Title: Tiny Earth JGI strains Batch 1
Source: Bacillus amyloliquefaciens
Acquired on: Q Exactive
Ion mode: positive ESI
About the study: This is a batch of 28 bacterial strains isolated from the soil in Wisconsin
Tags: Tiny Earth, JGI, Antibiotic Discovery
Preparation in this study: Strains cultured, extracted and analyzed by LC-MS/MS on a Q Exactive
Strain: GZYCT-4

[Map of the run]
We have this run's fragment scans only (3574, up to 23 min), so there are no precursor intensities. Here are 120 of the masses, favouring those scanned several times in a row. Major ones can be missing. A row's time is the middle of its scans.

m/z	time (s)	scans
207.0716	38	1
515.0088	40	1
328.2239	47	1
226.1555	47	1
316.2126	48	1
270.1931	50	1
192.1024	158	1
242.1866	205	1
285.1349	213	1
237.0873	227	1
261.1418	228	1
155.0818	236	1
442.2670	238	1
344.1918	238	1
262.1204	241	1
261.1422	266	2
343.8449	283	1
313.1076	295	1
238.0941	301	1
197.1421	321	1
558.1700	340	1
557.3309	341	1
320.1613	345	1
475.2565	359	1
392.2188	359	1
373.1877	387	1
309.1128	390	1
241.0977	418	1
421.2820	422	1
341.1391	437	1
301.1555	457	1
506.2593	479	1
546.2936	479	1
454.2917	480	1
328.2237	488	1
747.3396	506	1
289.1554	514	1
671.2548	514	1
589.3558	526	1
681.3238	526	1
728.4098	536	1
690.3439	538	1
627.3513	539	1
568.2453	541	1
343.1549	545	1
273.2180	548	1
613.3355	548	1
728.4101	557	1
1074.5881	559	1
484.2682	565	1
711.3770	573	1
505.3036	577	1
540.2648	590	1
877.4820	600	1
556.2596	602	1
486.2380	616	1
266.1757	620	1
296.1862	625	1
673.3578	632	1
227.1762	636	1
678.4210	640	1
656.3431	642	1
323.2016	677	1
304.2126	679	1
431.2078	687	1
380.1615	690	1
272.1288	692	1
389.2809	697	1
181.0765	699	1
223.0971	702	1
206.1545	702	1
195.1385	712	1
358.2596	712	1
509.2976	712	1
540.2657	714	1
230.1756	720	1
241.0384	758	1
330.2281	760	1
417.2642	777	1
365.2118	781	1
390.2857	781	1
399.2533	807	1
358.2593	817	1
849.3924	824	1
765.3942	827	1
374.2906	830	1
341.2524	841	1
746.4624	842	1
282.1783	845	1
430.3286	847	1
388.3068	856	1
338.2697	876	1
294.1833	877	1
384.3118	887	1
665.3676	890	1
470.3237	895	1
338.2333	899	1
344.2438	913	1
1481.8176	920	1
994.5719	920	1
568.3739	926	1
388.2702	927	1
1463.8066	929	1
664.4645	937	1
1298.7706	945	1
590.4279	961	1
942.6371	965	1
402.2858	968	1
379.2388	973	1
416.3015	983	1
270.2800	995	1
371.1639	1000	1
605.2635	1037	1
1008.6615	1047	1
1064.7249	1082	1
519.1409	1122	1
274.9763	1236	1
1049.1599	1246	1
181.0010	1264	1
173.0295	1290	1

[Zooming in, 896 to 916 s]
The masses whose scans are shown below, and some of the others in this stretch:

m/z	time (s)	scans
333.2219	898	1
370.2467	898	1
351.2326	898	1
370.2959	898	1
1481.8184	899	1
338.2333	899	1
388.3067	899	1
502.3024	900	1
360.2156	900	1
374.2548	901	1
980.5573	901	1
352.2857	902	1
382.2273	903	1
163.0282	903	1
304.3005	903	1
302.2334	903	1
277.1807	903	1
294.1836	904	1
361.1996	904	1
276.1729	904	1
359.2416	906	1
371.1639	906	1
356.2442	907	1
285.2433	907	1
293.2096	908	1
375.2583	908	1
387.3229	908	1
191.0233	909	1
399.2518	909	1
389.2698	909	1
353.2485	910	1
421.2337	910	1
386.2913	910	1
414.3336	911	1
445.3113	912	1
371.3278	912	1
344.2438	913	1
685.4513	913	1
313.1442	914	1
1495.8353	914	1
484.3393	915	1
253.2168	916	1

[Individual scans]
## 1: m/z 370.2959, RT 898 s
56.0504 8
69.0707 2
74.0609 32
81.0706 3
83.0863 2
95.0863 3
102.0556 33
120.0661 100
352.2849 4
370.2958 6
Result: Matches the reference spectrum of FA 17:1 amide of threonine: C21H39NO4, ion [M+H]+. Class: N-acyl amide.
Annotated peaks:
  m/z 56.0504 C3H6N+
  m/z 69.0707 C5H9+
  m/z 74.0609 C3H8NO+
  m/z 81.0706 C6H9+
  m/z 83.0863 C6H11+
  m/z 95.0863 C7H11+
  m/z 102.0556 C4H8NO2+
  m/z 120.0661 C4H10NO3+
  m/z 370.2958 C21H40NO4+ precursor

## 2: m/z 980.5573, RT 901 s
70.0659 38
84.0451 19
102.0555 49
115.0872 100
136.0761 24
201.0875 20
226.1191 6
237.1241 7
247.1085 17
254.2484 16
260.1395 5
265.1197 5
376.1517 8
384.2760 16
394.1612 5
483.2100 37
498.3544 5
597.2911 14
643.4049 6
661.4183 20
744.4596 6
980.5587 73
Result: Best ion formula, uncertain: C47H78N7O15+. (p = 0.58).
Annotated peaks:
  m/z 70.0659 C4H8N+
  m/z 84.0451 C4H6NO+
  m/z 102.0555 C4H8NO2+
  m/z 115.0872 C5H11N2O+
  m/z 136.0761 C8H10NO+
  m/z 201.0875 C8H13N2O4+
  m/z 226.1191 C10H16N3O3+
  m/z 237.1241 C12H17N2O3+
  m/z 247.1085 C13H15N2O3+
  m/z 254.2484 C16H32NO+
  m/z 260.1395 C14H18N3O2+
  m/z 265.1197 C13H17N2O4+
  m/z 376.1517 C18H22N3O6+
  m/z 384.2760 C21H38NO5+
  m/z 980.5587 C47H78N7O15+ precursor

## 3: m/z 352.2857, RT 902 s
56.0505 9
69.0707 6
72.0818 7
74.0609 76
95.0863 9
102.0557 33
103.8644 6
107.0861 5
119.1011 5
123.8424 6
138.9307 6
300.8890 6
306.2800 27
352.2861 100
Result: Comes out with scan 1, and the two masses fit one molecule, C21H39NO4, as [M+H]+ there and [M+H-H2O]+ here. That would make the ion C21H38NO3+.
Annotated peaks:
  m/z 56.0505 C3H6N+
  m/z 69.0707 C5H9+
  m/z 72.0818 C4H10N+
  m/z 74.0609 C3H8NO+
  m/z 95.0863 C7H11+
  m/z 102.0557 C4H8NO2+
  m/z 107.0861 C8H11+
  m/z 306.2800 C20H36NO+ (loss of CH2O2)
  m/z 352.2861 C21H38NO3+ precursor

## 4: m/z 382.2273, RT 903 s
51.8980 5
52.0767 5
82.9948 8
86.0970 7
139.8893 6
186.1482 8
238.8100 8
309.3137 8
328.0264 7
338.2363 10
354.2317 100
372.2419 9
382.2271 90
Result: Mass differences fit CO to 354.2317. Low-mass fragments fit 86.0970 C5H12N+. Ranked ion formulas (unconfirmed): C17H36NO6S+ 0.19. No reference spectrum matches.

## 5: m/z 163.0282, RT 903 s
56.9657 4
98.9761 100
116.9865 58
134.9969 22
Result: Reads as inorganic or metal-containing ion. (p = 0.80)

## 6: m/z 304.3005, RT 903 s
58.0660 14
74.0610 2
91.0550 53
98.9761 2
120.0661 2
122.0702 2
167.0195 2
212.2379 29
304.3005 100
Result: [M]+ of C21H38N; probably Benzododecinium, CCCCCCCCCCCC[N+](C)(C)Cc1ccccc1 or a near isomer. (p = 0.86).
Annotated peaks:
  m/z 58.0660 C3H8N+
  m/z 91.0550 C7H7+
  m/z 212.2379 C14H30N+ (loss of C7H8)
  m/z 304.3005 C21H38N+ precursor

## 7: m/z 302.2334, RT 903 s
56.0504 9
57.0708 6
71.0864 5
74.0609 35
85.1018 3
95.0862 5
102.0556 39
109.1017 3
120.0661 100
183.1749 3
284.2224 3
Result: Likely formula C16H31NO4 ([M+H]+, ion C16H32NO4+). (p = 0.99). Class: Carboxylic acids and derivatives.
Ranked candidates for C16H31NO4 [M+H]+:
  Thr-C12:0, CCCCCCCCCCCC(=O)NC(C(=O)O)C(C)O: 21%
  none of these: 79%
Annotated peaks:
  m/z 56.0504 C3H6N+
  m/z 57.0708 C4H9+
  m/z 71.0864 C5H11+
  m/z 74.0609 C3H8NO+
  m/z 95.0862 C7H11+
  m/z 102.0556 C4H8NO2+
  m/z 120.0661 C4H10NO3+ (loss of C12H22O)

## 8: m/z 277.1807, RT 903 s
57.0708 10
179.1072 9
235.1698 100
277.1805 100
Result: [M+H]+ of C17H24O3; a weak lead is (2,6-ditert-butyl-4-formylphenyl) acetate, CC(=O)Oc1c(C(C)(C)C)cc(C=O)cc1C(C)(C)C or something close to it. (p = 0.51).
Ranked candidates for C17H24O3 [M+H]+:
  (2,6-ditert-butyl-4-formylphenyl) acetate, CC(=O)Oc1c(C(C)(C)C)cc(C=O)cc1C(C)(C)C: 35%
  (2,4-ditert-butyl-6-formylphenyl) acetate, CC(=O)Oc1c(C=O)cc(C(C)(C)C)cc1C(C)(C)C: 5%
  (3,6-ditert-butyl-2-formylphenyl) acetate, CC(=O)Oc1c(C(C)(C)C)ccc(C(C)(C)C)c1C=O: 3%
  CC(=O)OC=C1C=C(C(C)(C)C)C(=O)C(C(C)(C)C)=C1: 3%
  none of these: 54%
Annotated peaks:
  m/z 57.0708 C4H9+
  m/z 179.1072 C11H15O2+ (loss of C6H10O)
  m/z 235.1698 C15H23O2+ (loss of C2H2O)
  m/z 277.1805 C17H25O3+ precursor

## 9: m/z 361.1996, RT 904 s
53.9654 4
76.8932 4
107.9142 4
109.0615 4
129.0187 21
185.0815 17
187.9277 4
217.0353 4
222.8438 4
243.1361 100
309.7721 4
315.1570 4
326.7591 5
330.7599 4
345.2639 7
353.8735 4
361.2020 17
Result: The ion is C19H30NaO5+. Another ion of the same compound would help confirm this. (p = 0.97).
Annotated peaks:
  m/z 129.0187 C5H5O4+
  m/z 185.0815 C9H13O4+ (loss of C10H17NaO)
  m/z 243.1361 C14H20NaO2+ (loss of C5H10O3)
  m/z 315.1570 C17H24NaO4+ (loss of C2H6O)
  m/z 361.2020 C19H30NaO5+ precursor

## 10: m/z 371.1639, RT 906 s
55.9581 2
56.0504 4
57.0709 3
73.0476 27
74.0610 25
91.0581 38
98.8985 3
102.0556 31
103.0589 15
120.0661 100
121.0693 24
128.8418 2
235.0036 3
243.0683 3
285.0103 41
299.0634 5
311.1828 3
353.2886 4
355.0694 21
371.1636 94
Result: Reads as siloxane background ion. This scan alone may not settle the call. (p = 0.93)

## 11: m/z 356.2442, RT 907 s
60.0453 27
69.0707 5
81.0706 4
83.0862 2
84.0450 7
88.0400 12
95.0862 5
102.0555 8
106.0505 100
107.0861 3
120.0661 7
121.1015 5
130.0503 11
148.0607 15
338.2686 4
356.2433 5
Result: A weak lead: FA 14:1 amide of glutamic acid, C19H33NO5, [M+H]+. (p = 0.50).
Annotated peaks:
  m/z 60.0453 C2H6NO+
  m/z 69.0707 C5H9+
  m/z 81.0706 C6H9+
  m/z 84.0450 C4H6NO+
  m/z 88.0400 C3H6NO2+
  m/z 95.0862 C7H11+
  m/z 102.0555 C4H8NO2+
  m/z 106.0505 C3H8NO3+
  m/z 120.0661 C4H10NO3+
  m/z 121.1015 C9H13+
  m/z 130.0503 C5H8NO3+
  m/z 148.0607 C5H10NO4+
  m/z 356.2433 C19H34NO5+ precursor

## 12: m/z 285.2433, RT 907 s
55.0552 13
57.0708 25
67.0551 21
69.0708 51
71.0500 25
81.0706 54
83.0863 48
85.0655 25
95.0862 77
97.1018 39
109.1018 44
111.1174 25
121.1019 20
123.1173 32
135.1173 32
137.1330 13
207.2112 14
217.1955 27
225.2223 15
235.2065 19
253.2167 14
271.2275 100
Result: Level 3: related to the [M+H]+ ion of Methyl 12-hydroxyoctadecanoate, CCCCCCC(O)CCCCCCCCCCC(=O)OC, with -C2H6 (-30.0470 Da). Ion C17H33O3+, neutral C17H32O3. The formula is firmer than the structure.
Annotated peaks:
  m/z 55.0552 C4H7+
  m/z 57.0708 C4H9+
  m/z 67.0551 C5H7+
  m/z 69.0708 C5H9+
  m/z 71.0500 C4H7O+
  m/z 81.0706 C6H9+
  m/z 83.0863 C6H11+
  m/z 85.0655 C5H9O+
  m/z 95.0862 C7H11+ (loss of C10H22O3)
  m/z 97.1018 C7H13+ (loss of C10H20O3)
  m/z 109.1018 C8H13+ (loss of C9H20O3)
  m/z 111.1174 C8H15+ (loss of C9H18O3)
  m/z 121.1019 C9H13+
  m/z 123.1173 C9H15+ (loss of C8H18O3)
  m/z 135.1173 C10H15+
  m/z 137.1330 C10H17+ (loss of C7H16O3)
  m/z 217.1955 C16H25+
  m/z 235.2065 C16H27O+

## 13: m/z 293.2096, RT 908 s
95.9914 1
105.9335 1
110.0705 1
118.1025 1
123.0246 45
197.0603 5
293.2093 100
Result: The ion is C16H30NaO3+. Another ion of the same compound would help confirm this.

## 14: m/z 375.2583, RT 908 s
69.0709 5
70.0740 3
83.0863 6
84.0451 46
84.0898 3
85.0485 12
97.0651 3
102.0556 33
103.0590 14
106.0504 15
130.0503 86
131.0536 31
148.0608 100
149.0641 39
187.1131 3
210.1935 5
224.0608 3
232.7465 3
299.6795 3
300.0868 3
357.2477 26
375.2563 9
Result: Best ion formula, uncertain: C19H36NO6+. The selected precursor is its M+1 isotope peak. (p = 0.67)

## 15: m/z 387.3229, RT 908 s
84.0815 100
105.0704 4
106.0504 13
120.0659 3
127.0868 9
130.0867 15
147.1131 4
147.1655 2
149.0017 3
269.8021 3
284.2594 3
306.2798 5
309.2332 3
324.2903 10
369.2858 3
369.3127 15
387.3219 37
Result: [M+H]+ of C21H42N2O4; probably 3-hydroxyhexadecanoyl ornithine, CCCCCCCCCCCCCC(O)CC(=O)NC(CCCN)C(=O)O or a near isomer. (p = 0.76). Class: Carboxylic acids and derivatives.
Annotated peaks:
  m/z 84.0815 C5H10N+
  m/z 105.0704 C8H9+
  m/z 106.0504 C3H8NO3+
  m/z 127.0868 C6H11N2O+
  m/z 130.0867 C6H12NO2+
  m/z 147.1131 C6H15N2O2+
  m/z 306.2798 C20H36NO+
  m/z 324.2903 C20H38NO2+ (loss of CH5NO2)
  m/z 369.3127 C21H41N2O3+ (loss of H2O)
  m/z 387.3219 C21H43N2O4+ precursor

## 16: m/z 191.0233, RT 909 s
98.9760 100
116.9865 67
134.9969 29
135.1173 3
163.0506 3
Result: Reads as calcium adduct ion (CaC5H11O5+). (p = 0.88)

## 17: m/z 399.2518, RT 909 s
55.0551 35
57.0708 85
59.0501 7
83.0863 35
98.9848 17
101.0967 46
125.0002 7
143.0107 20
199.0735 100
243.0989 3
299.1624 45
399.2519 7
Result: C18H39O7P, seen as [M+H]+; assigned to Tri(butoxyethyl)phosphate, CCCCOCCOP(=O)(OCCOCCCC)OCCOCCCC. (p = 0.97). Class: Organic phosphoric acids and derivatives.
Ranked candidates for C18H39O7P [M+H]+:
  Tri(butoxyethyl)phosphate, CCCCOCCOP(=O)(OCCOCCCC)OCCOCCCC: 97%
  none of these: 3%
Annotated peaks:
  m/z 55.0551 C4H7+
  m/z 57.0708 C4H9+ (*CCCC)
  m/z 59.0501 C3H7O+
  m/z 83.0863 C6H11+
  m/z 98.9848 H4O4P+
  m/z 101.0967 C6H13O+ (*CCOCCCC)
  m/z 125.0002 C2H6O4P+
  m/z 143.0107 C2H8O5P+
  m/z 199.0735 C6H16O5P+
  m/z 299.1624 C12H28O6P+ (*OP(=O)(OCCOCCCC)OCCOCCCC)
  m/z 399.2519 C18H40O7P+ precursor

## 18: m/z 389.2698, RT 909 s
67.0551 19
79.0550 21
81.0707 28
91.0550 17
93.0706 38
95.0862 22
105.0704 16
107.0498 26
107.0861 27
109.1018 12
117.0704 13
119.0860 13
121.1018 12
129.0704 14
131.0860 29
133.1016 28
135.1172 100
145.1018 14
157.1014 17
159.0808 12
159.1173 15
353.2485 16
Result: The ion is C24H37O4+. (p = 1.00).
Annotated peaks:
  m/z 67.0551 C5H7+
  m/z 79.0550 C6H7+
  m/z 81.0707 C6H9+
  m/z 91.0550 C7H7+
  m/z 93.0706 C7H9+
  m/z 95.0862 C7H11+
  m/z 105.0704 C8H9+
  m/z 107.0498 C7H7O+
  m/z 107.0861 C8H11+
  m/z 109.1018 C8H13+
  m/z 117.0704 C9H9+
  m/z 119.0860 C9H11+
  m/z 121.1018 C9H13+
  m/z 129.0704 C10H9+
  m/z 131.0860 C10H11+
  m/z 133.1016 C10H13+
  m/z 135.1172 C10H15+
  m/z 145.1018 C11H13+
  m/z 157.1014 C12H13+
  m/z 159.0808 C11H11O+
  m/z 159.1173 C12H15+
  m/z 353.2485 C24H33O2+ (loss of 2 H2O)

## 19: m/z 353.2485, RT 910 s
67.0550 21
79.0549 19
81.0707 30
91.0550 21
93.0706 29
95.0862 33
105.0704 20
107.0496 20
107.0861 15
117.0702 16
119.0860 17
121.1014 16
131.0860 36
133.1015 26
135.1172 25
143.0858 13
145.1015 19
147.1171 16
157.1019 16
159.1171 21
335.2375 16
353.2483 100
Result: The ion is C24H33O2+. (p = 0.99).
Annotated peaks:
  m/z 67.0550 C5H7+
  m/z 79.0549 C6H7+
  m/z 81.0707 C6H9+
  m/z 91.0550 C7H7+
  m/z 93.0706 C7H9+
  m/z 95.0862 C7H11+
  m/z 105.0704 C8H9+
  m/z 107.0496 C7H7O+
  m/z 107.0861 C8H11+
  m/z 117.0702 C9H9+
  m/z 119.0860 C9H11+
  m/z 121.1014 C9H13+
  m/z 131.0860 C10H11+
  m/z 133.1015 C10H13+
  m/z 135.1172 C10H15+
  m/z 143.0858 C11H11+
  m/z 145.1015 C11H13+
  m/z 147.1171 C11H15+
  m/z 157.1019 C12H13+ (loss of C12H20O2)
  m/z 159.1171 C12H15+ (loss of C12H18O2)
  m/z 335.2375 C24H31O+ (loss of H2O)
  m/z 353.2483 C24H33O2+ precursor

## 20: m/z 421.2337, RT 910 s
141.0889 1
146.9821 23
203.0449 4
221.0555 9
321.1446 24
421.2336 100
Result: Appears at about the same time as scan 17, and the two masses fit one molecule, C18H39O7P, as [M+H]+ there and [M+Na]+ here. The ion is then C18H39NaO7P+.
Ranked candidates for C18H39O7P [M+Na]+:
  Tri(butoxyethyl)phosphate, CCCCOCCOP(=O)(OCCOCCCC)OCCOCCCC: 17%
  none of these: 83%
Annotated peaks:
  m/z 141.0889 C6H14NaO2+
  m/z 146.9821 C2H5NaO4P+
  m/z 203.0449 C6H13NaO4P+
  m/z 221.0555 C6H15NaO5P+
  m/z 321.1446 C12H27NaO6P+ (loss of C6H12O)
  m/z 421.2336 C18H39NaO7P+ precursor

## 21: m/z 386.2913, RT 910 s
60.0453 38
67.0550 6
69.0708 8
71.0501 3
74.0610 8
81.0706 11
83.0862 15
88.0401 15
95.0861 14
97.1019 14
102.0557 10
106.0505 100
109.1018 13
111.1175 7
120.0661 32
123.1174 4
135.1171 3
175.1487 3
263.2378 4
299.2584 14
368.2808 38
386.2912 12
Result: Likely formula C21H39NO5 ([M+H]+, ion C21H40NO5+). (p = 0.95). Class: Carboxylic acids and derivatives.
Annotated peaks:
  m/z 60.0453 C2H6NO+
  m/z 67.0550 C5H7+
  m/z 69.0708 C5H9+
  m/z 74.0610 C3H8NO+
  m/z 81.0706 C6H9+
  m/z 83.0862 C6H11+
  m/z 88.0401 C3H6NO2+
  m/z 95.0861 C7H11+
  m/z 97.1019 C7H13+
  m/z 102.0557 C4H8NO2+
  m/z 106.0505 C3H8NO3+
  m/z 109.1018 C8H13+
  m/z 111.1175 C8H15+
  m/z 120.0661 C4H10NO3+
  m/z 123.1174 C9H15+
  m/z 299.2584 C18H35O3+ (loss of C3H5NO2)
  m/z 368.2808 C21H38NO4+ (loss of H2O)
  m/z 386.2912 C21H40NO5+ precursor

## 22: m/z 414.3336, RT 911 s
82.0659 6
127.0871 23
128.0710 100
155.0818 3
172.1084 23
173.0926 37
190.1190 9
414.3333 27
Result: Best ion formula, uncertain: C22H44N3O4+. (p = 0.51).
Annotated peaks:
  m/z 82.0659 C5H8N+
  m/z 127.0871 C6H11N2O+
  m/z 128.0710 C6H10NO2+
  m/z 172.1084 C7H14N3O2+
  m/z 173.0926 C7H13N2O3+
  m/z 190.1190 C7H16N3O3+
  m/z 414.3333 C22H44N3O4+ precursor

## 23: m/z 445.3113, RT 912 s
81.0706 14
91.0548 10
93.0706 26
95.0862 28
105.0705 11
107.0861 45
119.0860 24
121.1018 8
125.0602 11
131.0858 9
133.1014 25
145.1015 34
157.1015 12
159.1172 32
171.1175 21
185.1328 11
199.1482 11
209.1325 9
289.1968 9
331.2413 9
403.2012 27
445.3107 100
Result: Best ion formula, uncertain: C31H41O2+. (p = 0.55).
Annotated peaks:
  m/z 81.0706 C6H9+
  m/z 91.0548 C7H7+
  m/z 93.0706 C7H9+
  m/z 95.0862 C7H11+
  m/z 105.0705 C8H9+
  m/z 107.0861 C8H11+
  m/z 119.0860 C9H11+
  m/z 121.1018 C9H13+
  m/z 125.0602 C7H9O2+
  m/z 131.0858 C10H11+
  m/z 133.1014 C10H13+
  m/z 145.1015 C11H13+
  m/z 157.1015 C12H13+
  m/z 159.1172 C12H15+
  m/z 171.1175 C13H15+
  m/z 185.1328 C14H17+
  m/z 199.1482 C15H19+
  m/z 209.1325 C16H17+
  m/z 289.1968 C22H25+ (loss of C9H16O2)
  m/z 445.3107 C31H41O2+ precursor

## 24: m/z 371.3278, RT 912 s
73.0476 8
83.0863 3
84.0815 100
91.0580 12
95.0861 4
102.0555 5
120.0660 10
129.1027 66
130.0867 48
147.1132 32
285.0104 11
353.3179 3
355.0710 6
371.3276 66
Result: Level 2: C21H42N2O3 | [M+H]+ | C(CCN)CC(NC(=O)CCCCCCCCCCCCCC)C(=O)O The spectrum does not place double bonds or branches.
Annotated peaks:
  m/z 83.0863 C6H11+
  m/z 84.0815 C5H10N+
  m/z 95.0861 C7H11+
  m/z 129.1027 C6H13N2O+
  m/z 130.0867 C6H12NO2+
  m/z 147.1132 C6H15N2O2+
  m/z 353.3179 C21H41N2O2+ (loss of H2O)
  m/z 371.3276 C21H43N2O3+ precursor

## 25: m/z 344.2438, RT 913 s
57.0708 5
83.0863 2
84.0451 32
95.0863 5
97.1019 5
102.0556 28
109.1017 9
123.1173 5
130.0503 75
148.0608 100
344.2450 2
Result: Likely formula C18H33NO5 ([M+H]+, ion C18H34NO5+). (p = 0.99).
Annotated peaks:
  m/z 57.0708 C4H9+
  m/z 84.0451 C4H6NO+
  m/z 95.0863 C7H11+
  m/z 97.1019 C7H13+
  m/z 102.0556 C4H8NO2+
  m/z 109.1017 C8H13+
  m/z 123.1173 C9H15+
  m/z 130.0503 C5H8NO3+
  m/z 148.0608 C5H10NO4+ (loss of C13H24O)
  m/z 344.2450 C18H34NO5+ precursor

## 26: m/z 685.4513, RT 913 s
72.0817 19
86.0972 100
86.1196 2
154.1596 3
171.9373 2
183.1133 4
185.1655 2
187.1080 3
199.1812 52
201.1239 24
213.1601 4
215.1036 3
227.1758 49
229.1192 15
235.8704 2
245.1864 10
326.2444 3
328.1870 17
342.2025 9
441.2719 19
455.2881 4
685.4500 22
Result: Likely formula C33H60N6O9 ([M+H]+, ion C33H61N6O9+). (p = 0.98). Class: Carboxylic acids and derivatives.
Annotated peaks:
  m/z 72.0817 C4H10N+
  m/z 86.0972 C5H12N+
  m/z 183.1133 C9H15N2O2+
  m/z 199.1812 C11H23N2O+
  m/z 201.1239 C9H17N2O3+
  m/z 227.1758 C12H23N2O2+
  m/z 229.1192 C10H17N2O4+
  m/z 245.1864 C12H25N2O3+
  m/z 441.2719 C21H37N4O6+
  m/z 685.4500 C33H61N6O9+ precursor

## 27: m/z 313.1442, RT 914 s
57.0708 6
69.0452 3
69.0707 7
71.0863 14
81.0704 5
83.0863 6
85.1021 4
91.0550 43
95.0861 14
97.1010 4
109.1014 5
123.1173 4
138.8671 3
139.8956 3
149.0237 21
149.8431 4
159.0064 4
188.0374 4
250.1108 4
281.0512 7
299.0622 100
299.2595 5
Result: Likely formula C19H20O4 ([M+H]+, ion C19H21O4+).

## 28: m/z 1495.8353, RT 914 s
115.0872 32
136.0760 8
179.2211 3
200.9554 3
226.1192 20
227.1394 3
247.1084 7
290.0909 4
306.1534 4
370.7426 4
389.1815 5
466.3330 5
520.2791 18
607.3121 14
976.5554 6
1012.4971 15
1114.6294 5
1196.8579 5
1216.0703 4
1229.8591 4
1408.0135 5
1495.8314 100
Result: Low-mass fragments fit 136.0760 C8H10NO+, 115.0872 C5H11N2O+. Possible markers: 136.0760 (tyrosine immonium). No formula scored well. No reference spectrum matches.

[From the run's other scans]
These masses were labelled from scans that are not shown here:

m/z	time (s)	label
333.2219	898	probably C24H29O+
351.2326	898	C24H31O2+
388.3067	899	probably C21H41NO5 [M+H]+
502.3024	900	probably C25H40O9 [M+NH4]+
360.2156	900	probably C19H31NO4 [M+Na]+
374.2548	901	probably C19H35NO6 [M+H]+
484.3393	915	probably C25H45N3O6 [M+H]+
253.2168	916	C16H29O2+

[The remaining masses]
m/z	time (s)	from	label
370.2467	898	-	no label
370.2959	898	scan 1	putatively FA 17:1 amide of threonine, C21H39NO4 [M+H]+
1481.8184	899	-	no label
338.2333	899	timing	probably [M+H]+ of the molecule that gives 360.2156 (C19H31NO4)
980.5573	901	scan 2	tentatively C47H78N7O15+
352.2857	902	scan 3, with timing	probably [M+H-H2O]+ of the molecule that gives 370.2959 (putatively FA 17:1 amide of threonine)
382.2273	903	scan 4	no label
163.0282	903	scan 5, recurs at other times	probably an inorganic or metal-containing ion (perhaps background, or a peak's tail)
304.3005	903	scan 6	likely Benzododecinium or an isomer, C21H38N [M]+, usually a lab contaminant
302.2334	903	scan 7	probably C16H31NO4 [M+H]+
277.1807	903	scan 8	tentatively (2,6-ditert-butyl-4-formylphenyl) acetate or an isomer, C17H24O3 [M+H]+, usually a lab contaminant
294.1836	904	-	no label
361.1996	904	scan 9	probably C19H30NaO5+
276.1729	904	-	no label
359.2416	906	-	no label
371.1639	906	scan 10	probably a siloxane background ion
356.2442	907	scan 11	tentatively FA 14:1 amide of glutamic acid, C19H33NO5 [M+H]+
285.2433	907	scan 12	probably C17H32O3 [M+H]+
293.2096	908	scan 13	probably C16H30NaO3+
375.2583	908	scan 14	perhaps an isotope peak of C19H36NO6+
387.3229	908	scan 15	likely 3-hydroxyhexadecanoyl ornithine or an isomer, C21H42N2O4 [M+H]+
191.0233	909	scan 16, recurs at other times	probably a calcium adduct ion (perhaps background, or a peak's tail)
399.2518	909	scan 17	Tri(butoxyethyl)phosphate, C18H39O7P [M+H]+, usually a lab contaminant
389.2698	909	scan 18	C24H37O4+
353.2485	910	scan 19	C24H33O2+
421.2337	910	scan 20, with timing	probably [M+Na]+ of the molecule that gives 399.2518 (Tri(butoxyethyl)phosphate), usually a lab contaminant
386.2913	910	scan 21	probably C21H39NO5 [M+H]+
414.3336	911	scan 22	tentatively C22H44N3O4+
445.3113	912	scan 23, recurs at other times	tentatively C31H41O2+ (perhaps background, or a peak's tail)
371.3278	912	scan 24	putatively CCCCCCCCCCCCCCC(=O)NC(CCCCN)C(=O)O or an isomer, C21H42N2O3 [M+H]+
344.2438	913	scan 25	probably C18H33NO5 [M+H]+
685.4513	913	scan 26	probably C33H60N6O9 [M+H]+
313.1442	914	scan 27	probably C19H20O4 [M+H]+
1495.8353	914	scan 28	no label

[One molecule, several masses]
- At 898 s, 2 masses probably come from one molecule, putatively FA 17:1 amide of threonine (C21H39NO4): 370.2959 [M+H]+ and 352.2857 [M+H-H2O]+.
- At 900 s, 2 masses probably come from one molecule, C19H31NO4: 360.2156 [M+Na]+ and 338.2333 [M+H]+.
- At 909 s, 2 masses probably come from one molecule, Tri(butoxyethyl)phosphate (C18H39O7P), usually a lab contaminant: 399.2518 [M+H]+ and 421.2337 [M+Na]+.